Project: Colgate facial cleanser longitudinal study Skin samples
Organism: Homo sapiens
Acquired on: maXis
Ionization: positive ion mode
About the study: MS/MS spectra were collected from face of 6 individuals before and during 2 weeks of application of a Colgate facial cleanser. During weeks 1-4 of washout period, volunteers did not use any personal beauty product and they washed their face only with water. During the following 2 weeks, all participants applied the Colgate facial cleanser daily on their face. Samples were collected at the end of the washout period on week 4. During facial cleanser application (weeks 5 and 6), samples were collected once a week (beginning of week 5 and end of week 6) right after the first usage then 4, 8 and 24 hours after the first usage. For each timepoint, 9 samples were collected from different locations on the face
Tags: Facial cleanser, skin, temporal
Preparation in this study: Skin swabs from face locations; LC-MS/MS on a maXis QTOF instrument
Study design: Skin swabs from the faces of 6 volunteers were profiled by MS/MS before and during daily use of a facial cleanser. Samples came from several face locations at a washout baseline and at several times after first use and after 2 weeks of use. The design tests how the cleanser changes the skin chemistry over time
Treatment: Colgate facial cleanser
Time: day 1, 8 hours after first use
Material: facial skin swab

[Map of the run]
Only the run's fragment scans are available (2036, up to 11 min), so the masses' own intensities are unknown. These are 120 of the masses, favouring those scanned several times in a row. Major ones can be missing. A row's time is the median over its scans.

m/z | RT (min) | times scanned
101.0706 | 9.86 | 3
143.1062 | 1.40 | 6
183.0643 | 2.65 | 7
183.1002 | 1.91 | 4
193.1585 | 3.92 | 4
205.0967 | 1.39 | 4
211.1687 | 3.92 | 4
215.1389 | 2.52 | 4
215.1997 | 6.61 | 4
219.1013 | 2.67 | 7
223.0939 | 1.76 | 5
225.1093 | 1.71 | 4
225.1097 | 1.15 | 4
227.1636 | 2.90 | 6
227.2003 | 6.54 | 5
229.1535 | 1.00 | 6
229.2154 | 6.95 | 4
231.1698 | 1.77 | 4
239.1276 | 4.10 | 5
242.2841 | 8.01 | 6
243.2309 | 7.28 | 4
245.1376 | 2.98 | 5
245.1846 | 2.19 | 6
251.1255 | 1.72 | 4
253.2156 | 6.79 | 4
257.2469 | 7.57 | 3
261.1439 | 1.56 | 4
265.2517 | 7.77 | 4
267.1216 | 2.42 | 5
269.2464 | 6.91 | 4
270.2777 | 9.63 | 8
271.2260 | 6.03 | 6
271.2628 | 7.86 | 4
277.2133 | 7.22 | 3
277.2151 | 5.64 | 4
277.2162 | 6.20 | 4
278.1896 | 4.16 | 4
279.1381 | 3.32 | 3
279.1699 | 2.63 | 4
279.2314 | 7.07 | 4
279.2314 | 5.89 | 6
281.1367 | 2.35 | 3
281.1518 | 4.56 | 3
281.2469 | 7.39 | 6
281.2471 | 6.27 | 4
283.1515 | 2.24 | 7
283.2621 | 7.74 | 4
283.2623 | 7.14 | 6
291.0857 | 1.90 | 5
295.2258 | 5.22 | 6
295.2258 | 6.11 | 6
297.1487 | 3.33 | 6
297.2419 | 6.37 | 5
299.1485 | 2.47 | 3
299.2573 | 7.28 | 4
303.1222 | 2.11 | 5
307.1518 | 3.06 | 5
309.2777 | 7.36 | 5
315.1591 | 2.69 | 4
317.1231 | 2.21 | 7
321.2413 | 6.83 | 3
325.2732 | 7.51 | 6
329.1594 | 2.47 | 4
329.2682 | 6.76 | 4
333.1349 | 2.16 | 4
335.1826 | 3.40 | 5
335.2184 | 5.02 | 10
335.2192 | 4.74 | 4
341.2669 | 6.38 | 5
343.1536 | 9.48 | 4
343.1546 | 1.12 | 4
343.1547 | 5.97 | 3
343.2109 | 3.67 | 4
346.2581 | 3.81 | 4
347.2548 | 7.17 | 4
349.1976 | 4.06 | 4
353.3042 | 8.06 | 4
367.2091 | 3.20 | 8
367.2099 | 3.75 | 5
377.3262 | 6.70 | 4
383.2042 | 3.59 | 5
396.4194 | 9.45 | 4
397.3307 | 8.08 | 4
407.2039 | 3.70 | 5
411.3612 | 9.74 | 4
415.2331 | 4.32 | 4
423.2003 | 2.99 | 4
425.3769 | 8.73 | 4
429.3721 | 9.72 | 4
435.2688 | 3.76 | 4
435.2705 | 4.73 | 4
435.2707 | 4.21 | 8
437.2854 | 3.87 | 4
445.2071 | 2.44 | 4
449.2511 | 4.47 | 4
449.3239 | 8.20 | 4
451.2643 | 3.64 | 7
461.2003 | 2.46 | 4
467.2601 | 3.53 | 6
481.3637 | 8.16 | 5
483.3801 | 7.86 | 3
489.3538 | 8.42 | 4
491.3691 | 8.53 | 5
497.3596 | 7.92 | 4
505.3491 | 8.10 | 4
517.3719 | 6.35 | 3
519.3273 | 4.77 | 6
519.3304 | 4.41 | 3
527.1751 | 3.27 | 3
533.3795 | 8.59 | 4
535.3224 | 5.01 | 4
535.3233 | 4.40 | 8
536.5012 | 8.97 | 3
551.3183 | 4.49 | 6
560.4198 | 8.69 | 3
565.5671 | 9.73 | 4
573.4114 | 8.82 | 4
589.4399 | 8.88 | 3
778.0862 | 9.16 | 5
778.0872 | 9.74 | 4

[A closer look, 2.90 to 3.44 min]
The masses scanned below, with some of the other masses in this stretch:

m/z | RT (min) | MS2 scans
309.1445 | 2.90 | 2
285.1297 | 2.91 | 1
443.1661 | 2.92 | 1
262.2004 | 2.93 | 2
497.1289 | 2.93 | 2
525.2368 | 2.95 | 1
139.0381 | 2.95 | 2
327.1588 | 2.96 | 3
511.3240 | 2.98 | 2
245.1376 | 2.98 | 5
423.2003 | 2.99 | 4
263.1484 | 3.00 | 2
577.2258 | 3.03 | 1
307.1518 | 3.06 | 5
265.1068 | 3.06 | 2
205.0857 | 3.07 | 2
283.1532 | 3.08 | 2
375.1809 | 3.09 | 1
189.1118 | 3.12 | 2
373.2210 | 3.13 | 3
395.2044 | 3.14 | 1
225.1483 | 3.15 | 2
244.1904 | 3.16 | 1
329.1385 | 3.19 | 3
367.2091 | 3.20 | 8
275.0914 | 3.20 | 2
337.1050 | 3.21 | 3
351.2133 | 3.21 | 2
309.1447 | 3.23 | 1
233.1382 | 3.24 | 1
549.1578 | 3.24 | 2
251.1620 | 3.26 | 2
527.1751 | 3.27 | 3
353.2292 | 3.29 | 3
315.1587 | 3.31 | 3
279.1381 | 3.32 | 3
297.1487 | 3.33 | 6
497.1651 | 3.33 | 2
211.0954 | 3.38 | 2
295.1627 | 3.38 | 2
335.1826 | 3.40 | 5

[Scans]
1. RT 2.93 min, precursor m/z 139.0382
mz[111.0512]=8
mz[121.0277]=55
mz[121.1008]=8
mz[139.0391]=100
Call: Composition C7H7O3+; not identified further. Possibly formed in the source.
Peak assignments:
  121.0277 C7H5O2+ (loss of H2O)
  139.0391 C7H7O3+ (precursor)

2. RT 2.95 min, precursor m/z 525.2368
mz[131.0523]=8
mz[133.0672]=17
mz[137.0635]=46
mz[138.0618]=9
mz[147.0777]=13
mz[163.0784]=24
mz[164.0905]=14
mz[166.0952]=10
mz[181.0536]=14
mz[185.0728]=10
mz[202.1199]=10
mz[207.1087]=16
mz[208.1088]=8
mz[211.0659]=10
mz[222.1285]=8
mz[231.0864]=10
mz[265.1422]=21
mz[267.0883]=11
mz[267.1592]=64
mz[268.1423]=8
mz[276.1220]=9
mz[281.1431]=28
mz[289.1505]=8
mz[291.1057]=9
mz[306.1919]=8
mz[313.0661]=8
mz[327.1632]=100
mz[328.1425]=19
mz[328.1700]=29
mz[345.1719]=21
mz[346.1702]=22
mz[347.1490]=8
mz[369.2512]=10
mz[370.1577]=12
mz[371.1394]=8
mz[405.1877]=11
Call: Likely formula C26H36O11 ([M+H]+, ion C26H37O11+). This scan alone may not settle the call.
Possible structures for C26H36O11 [M+H]+ (probability):
  Secoisolariciresinol monoglucoside, COc1cc(CC(CO)C(COC2OC(CO)C(O)C(O)C2O)Cc2ccc(O)c(OC)c2)ccc1O, p=0.24
  COc1cc(CC(CO)C(CO)Cc2ccc(OC3OC(CO)C(O)C(O)C3O)c(OC)c2)ccc1O, p=0.04
  not listed, p=0.72
Peak assignments:
  231.0864 C10H15O6+
  265.1422 C15H21O4+
  267.1592 C15H23O4+
  291.1057 C12H19O8+
  327.1632 C13H27O9+
  345.1719 C20H25O5+
  347.1490 C19H23O6+
  405.1877 C22H29O7+

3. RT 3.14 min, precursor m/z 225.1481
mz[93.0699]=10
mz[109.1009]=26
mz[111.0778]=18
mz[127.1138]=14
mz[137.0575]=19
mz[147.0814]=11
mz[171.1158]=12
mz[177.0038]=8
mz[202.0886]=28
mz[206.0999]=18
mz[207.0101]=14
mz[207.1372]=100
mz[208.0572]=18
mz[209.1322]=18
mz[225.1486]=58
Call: Likely formula C13H20O3 ([M+H]+, ion C13H21O3+).
Possible structures for C13H20O3 [M+H]+ (probability):
  4-acetyl-4-methyl-1-propyl-8-oxabicyclo[3.2.1]octan-3-one, CCCC12CCC(O1)C(C)(C(C)=O)C(=O)C2, p=0.06
  3-heptyl-3,6-dihydro-1H-furo[3,4-c]furan-4-one, CCCCCCCC1OCC2=C1C(=O)OC2, p=0.03
  4,5-didehydroacaterin, C=C1C=C(C(O)CCCCCCC)C(=O)O1, p=0.03
  not listed, p=0.88
Peak assignments:
  93.0699 C7H9+
  109.1009 C8H13+
  147.0814 C10H11O+
  171.1158 C13H15+ (loss of 3 H2O)
  207.1372 C13H19O2+ (loss of H2O)
  225.1486 C13H21O3+ (precursor)

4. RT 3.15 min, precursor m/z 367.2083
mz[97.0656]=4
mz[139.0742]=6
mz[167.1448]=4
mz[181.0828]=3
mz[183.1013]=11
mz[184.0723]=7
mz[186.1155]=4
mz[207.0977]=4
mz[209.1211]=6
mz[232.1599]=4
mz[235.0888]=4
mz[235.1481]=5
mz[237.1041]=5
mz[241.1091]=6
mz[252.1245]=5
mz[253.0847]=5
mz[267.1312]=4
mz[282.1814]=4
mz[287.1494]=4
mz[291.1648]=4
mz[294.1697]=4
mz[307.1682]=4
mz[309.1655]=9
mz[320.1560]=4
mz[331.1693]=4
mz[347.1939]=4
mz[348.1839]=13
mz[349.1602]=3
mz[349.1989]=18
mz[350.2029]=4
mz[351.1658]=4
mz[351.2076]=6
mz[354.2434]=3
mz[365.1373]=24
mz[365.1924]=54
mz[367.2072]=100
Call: Best ion formula, uncertain: C18H32NaO6+. This scan alone may not settle the call.

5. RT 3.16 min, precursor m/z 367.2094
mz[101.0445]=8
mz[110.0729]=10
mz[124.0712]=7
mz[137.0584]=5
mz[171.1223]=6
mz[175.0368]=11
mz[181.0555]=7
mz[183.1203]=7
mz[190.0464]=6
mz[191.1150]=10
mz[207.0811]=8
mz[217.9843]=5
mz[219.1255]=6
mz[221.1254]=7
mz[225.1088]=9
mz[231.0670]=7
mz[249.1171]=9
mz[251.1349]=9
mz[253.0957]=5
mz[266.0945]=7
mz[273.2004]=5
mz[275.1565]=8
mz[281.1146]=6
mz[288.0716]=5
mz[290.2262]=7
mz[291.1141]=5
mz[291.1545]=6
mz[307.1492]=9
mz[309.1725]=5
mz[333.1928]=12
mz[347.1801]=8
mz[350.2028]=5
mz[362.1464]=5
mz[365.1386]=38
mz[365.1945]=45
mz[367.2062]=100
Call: Best ion formula, uncertain: C18H32NaO6+. This scan alone may not settle the call.

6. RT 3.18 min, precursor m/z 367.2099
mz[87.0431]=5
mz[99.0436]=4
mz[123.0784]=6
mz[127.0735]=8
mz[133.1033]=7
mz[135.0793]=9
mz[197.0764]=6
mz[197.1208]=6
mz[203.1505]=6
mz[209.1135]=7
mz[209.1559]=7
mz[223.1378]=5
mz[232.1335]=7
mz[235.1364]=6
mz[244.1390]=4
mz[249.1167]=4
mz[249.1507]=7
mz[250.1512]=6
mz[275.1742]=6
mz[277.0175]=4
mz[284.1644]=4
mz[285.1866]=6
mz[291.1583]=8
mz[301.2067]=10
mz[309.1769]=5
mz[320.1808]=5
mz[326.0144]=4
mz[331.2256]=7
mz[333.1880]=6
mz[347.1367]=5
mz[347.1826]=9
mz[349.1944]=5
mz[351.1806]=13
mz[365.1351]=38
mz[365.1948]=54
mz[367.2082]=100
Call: Best ion formula, uncertain: C18H32NaO6+. This scan alone may not settle the call.

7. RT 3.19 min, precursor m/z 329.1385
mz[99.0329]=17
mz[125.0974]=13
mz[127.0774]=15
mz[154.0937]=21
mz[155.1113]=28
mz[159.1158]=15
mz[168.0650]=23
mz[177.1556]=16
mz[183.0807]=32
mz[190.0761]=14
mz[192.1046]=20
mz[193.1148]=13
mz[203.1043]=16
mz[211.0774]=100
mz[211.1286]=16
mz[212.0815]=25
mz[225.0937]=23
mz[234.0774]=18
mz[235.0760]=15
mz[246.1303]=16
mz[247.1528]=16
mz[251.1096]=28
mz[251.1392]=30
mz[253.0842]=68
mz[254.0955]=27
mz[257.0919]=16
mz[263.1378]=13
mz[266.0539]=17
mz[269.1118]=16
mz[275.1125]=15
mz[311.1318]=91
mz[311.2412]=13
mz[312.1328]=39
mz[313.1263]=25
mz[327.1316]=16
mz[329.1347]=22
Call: Best ion formula, uncertain: C19H21O5+. This scan alone may not settle the call. Much of the strong signal is not assigned to this ion.

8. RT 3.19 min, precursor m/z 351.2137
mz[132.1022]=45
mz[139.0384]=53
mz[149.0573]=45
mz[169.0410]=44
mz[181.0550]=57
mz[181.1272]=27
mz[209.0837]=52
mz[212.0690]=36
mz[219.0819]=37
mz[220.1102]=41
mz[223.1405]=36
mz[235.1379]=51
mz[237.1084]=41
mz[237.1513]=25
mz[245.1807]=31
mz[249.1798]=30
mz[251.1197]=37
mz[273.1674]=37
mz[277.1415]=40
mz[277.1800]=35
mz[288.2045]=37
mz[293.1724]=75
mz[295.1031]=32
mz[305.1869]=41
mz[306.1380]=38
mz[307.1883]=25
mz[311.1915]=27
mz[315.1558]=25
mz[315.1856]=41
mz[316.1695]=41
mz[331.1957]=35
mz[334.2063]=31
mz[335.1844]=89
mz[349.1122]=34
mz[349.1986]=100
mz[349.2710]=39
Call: Best ion formula, uncertain: C20H31O5+. This scan alone may not settle the call.

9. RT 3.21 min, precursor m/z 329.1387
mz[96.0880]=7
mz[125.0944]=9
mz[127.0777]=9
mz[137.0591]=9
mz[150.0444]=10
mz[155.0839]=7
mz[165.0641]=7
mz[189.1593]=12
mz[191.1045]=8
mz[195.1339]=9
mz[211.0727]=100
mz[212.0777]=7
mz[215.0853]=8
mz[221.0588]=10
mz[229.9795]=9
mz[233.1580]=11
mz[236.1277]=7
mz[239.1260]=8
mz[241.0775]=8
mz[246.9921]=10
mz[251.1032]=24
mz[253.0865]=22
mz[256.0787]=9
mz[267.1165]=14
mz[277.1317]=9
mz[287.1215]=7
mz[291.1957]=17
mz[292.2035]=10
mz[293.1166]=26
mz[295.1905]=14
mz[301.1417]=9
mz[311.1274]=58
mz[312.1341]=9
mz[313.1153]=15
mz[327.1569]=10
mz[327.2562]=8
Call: Likely formula C19H20O5 ([M+H]+, ion C19H21O5+). Much of the strong signal is not assigned to this ion.

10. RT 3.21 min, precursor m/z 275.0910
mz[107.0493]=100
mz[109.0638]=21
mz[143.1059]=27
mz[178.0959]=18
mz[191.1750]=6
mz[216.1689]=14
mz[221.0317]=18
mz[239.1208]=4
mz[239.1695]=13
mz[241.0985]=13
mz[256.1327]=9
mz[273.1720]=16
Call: Likely formula C15H14O5 ([M+H]+, ion C15H15O5+).
Possible structures for C15H14O5 [M+H]+ (probability):
  phloretin, O=C(CCc1ccc(O)cc1)c1c(O)cc(O)cc1O, p=0.15
  not listed, p=0.85
Peak assignments:
  107.0493 C7H7O+
  109.0638 C7H9O+

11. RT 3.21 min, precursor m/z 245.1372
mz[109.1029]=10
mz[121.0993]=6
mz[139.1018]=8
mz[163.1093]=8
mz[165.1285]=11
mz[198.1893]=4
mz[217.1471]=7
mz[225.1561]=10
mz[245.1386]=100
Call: Best ion formula, uncertain: C12H21O5+. This scan alone may not settle the call.

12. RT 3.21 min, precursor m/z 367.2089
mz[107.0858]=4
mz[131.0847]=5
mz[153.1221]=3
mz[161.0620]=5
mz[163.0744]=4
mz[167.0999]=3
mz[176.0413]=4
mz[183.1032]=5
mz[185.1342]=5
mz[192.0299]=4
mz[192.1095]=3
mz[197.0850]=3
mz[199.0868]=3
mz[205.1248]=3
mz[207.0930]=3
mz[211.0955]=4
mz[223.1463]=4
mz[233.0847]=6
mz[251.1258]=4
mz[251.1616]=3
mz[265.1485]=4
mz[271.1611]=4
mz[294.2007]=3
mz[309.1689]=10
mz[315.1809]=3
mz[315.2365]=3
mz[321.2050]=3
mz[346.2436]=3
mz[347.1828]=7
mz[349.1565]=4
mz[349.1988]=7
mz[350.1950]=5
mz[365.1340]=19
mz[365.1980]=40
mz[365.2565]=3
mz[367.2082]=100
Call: Best ion formula, uncertain: C18H32NaO6+. This scan alone may not settle the call.

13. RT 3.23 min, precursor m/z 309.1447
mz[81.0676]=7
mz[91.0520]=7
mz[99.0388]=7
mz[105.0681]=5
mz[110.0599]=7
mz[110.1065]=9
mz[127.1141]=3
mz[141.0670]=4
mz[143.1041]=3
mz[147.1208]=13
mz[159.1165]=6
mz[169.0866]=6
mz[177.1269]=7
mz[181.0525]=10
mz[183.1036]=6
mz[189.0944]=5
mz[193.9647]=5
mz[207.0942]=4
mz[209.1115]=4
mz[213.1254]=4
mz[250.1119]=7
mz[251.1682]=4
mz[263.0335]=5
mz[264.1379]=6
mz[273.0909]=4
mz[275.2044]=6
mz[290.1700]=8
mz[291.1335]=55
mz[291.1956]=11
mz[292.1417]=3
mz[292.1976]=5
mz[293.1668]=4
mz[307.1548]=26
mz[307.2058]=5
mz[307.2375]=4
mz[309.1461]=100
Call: Best ion formula, uncertain: C15H21N2O5+. This scan alone may not settle the call.

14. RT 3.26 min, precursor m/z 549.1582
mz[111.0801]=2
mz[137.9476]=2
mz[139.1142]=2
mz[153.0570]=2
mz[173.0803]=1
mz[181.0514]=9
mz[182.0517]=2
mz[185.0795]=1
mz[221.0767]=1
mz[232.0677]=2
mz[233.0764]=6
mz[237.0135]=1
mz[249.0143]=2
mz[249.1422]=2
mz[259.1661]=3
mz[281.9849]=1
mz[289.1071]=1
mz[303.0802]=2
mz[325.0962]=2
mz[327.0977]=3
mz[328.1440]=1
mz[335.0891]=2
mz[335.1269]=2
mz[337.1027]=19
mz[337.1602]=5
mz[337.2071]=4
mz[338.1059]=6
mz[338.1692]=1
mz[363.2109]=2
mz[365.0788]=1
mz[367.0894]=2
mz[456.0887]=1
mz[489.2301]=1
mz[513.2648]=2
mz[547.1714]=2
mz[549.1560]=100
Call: Best ion formula, uncertain: C24H30NaO13+. This scan alone may not settle the call.
Peak assignments:
  111.0801 C7H11O+
  173.0803 C8H13O4+
  221.0767 C10H14NaO4+
  233.0764 C11H14NaO4+
  259.1661 C15H24NaO2+
  289.1071 C16H17O5+
  335.0891 C18H16NaO5+
  337.1027 C18H18NaO5+
  337.1602 C16H26NaO6+
  367.0894 C13H19O12+
  549.1560 C24H30NaO13+ (precursor)

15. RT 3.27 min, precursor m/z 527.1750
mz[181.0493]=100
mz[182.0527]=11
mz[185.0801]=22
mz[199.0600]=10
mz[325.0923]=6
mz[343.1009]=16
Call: [M+H]+ of C24H30O13; a weak lead is COc1cc(C(=O)OCC2OC(Oc3cc(OC)c(OC)c(OC)c3)C(O)C(O)C2O)cc(OC)c1O or something close to it.
Possible structures for C24H30O13 [M+H]+ (probability):
  COc1cc(C(=O)OCC2OC(Oc3cc(OC)c(OC)c(OC)c3)C(O)C(O)C2O)cc(OC)c1O, p=0.12
  COc1cc(OC)c(OC2OC(COC(=O)c3cc(OC)c(O)c(OC)c3)C(O)C(O)C2O)c(OC)c1 (in silico), p=0.04
  not listed, p=0.84
Peak assignments:
  181.0493 C9H9O4+
  185.0801 C9H13O4+
  199.0600 C9H11O5+
  325.0923 C15H17O8+
  343.1009 C15H19O9+

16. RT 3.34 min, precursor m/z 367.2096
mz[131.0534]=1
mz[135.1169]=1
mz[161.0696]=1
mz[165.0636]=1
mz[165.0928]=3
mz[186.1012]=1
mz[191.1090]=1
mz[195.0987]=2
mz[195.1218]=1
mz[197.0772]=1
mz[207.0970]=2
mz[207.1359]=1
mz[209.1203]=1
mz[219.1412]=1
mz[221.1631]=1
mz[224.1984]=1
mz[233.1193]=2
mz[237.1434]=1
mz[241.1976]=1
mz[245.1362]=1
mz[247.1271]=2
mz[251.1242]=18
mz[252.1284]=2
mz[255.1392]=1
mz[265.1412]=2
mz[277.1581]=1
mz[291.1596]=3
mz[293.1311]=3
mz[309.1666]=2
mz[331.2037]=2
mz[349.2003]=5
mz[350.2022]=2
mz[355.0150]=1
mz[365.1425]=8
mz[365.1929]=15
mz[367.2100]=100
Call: Best ion formula, uncertain: C18H32NaO6+. This scan alone may not settle the call.

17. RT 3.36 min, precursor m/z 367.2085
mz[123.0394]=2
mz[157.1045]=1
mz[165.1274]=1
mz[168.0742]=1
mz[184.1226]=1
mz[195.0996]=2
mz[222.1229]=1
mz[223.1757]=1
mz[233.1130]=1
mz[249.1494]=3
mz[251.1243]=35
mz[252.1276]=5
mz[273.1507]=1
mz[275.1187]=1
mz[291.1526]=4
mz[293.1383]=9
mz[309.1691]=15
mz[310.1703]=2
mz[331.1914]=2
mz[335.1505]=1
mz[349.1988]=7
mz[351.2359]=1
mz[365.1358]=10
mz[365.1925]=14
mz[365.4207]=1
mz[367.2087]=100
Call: Best ion formula, uncertain: C18H32NaO6+.

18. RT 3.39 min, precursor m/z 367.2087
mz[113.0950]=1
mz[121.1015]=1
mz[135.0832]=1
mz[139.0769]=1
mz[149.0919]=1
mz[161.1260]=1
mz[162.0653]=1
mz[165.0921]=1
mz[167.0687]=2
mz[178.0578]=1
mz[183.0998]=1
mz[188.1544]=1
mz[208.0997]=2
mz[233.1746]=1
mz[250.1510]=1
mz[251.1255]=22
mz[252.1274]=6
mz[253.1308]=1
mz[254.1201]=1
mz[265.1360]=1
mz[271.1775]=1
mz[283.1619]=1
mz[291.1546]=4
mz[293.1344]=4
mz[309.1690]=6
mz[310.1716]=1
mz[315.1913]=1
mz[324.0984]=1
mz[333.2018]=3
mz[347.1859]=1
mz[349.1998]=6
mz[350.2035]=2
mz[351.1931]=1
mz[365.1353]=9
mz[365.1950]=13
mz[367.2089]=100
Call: Best ion formula, uncertain: C18H32NaO6+.

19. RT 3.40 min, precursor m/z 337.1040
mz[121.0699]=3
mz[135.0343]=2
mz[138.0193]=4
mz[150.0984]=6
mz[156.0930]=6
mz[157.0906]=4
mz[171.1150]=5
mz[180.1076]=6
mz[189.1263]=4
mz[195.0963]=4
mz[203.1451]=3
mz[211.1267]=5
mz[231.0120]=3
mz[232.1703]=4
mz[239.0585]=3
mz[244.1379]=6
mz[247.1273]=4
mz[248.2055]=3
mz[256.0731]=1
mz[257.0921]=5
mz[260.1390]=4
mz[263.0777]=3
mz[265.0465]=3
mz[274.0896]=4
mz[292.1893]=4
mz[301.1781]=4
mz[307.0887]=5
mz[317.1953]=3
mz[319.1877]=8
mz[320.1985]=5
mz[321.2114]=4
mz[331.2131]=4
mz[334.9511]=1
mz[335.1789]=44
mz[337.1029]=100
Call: Best ion formula, uncertain: C18H18NaO5+. Another ion of the same compound would help confirm this.

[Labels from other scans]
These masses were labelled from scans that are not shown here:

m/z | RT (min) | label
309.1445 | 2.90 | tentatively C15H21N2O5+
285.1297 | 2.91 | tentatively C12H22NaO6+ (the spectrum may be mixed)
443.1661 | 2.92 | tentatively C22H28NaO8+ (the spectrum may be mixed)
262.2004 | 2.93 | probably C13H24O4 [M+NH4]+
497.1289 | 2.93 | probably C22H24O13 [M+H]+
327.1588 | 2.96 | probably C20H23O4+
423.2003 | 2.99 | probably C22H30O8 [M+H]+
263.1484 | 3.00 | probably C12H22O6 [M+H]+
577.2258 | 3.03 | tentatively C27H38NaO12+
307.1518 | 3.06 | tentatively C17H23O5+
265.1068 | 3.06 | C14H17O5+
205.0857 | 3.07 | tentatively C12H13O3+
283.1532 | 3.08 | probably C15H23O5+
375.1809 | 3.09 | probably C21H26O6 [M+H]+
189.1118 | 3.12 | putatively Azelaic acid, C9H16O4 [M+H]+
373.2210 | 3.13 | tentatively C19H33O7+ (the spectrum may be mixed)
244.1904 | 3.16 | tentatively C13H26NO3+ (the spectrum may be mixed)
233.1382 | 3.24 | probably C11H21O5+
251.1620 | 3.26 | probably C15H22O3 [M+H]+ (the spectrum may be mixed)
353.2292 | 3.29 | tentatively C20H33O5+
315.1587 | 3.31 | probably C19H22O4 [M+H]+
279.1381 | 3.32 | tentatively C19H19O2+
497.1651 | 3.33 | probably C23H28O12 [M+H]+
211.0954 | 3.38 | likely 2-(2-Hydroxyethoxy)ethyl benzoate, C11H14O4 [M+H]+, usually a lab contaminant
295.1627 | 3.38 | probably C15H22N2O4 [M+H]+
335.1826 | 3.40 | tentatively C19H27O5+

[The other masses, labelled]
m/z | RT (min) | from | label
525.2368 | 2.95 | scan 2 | probably C26H36O11 [M+H]+
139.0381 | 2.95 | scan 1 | C7H7O3+
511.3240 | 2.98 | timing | probably [2M+Na]+ of the molecule that gives 262.2004 (C13H24O4)
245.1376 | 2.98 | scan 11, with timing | probably [M+H-H2O]+ of the molecule that gives 263.1484 (C12H22O6)
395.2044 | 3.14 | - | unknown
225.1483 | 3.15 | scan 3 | probably C13H20O3 [M+H]+
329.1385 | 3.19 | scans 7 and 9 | probably C19H20O5 [M+H]+ (the spectrum may be mixed)
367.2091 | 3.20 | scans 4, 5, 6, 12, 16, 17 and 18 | tentatively C18H32NaO6+
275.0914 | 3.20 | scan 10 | probably C15H14O5 [M+H]+
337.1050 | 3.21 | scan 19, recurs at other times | tentatively C18H18NaO5+ (perhaps background, or a peak's tail)
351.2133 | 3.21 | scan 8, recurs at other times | tentatively C20H31O5+ (perhaps background, or a peak's tail)
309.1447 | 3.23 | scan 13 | tentatively C15H21N2O5+
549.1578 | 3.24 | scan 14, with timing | probably [M+Na]+ of the molecule that gives 527.1751 (C24H30O13)
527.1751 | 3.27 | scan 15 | tentatively COc1cc(C(=O)OCC2OC(Oc3cc(OC)c(OC)c(OC)c3)C(O)C(O)C2O)cc(OC)c1O or an isomer, C24H30O13 [M+H]+
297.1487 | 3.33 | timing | probably [M+H-H2O]+ of the molecule that gives 315.1587 (C19H22O4)

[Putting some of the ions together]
- At 2.93 min, 2 masses probably come from one molecule, C13H24O4: 262.2004 [M+NH4]+ and 511.3240 [2M+Na]+.
- At 3.00 min, 2 masses probably come from one molecule, C12H22O6: 263.1484 [M+H]+ and 245.1376 [M+H-H2O]+.
- At 3.27 min, 2 masses probably come from one molecule, tentatively COc1cc(C(=O)OCC2OC(Oc3cc(OC)c(OC)c(OC)c3)C(O)C(O)C2O)cc(OC)c1O or an isomer (C24H30O13): 527.1751 [M+H]+ and 549.1578 [M+Na]+.
- At 3.31 min, 2 masses probably come from one molecule, C19H22O4: 315.1587 [M+H]+ and 297.1487 [M+H-H2O]+.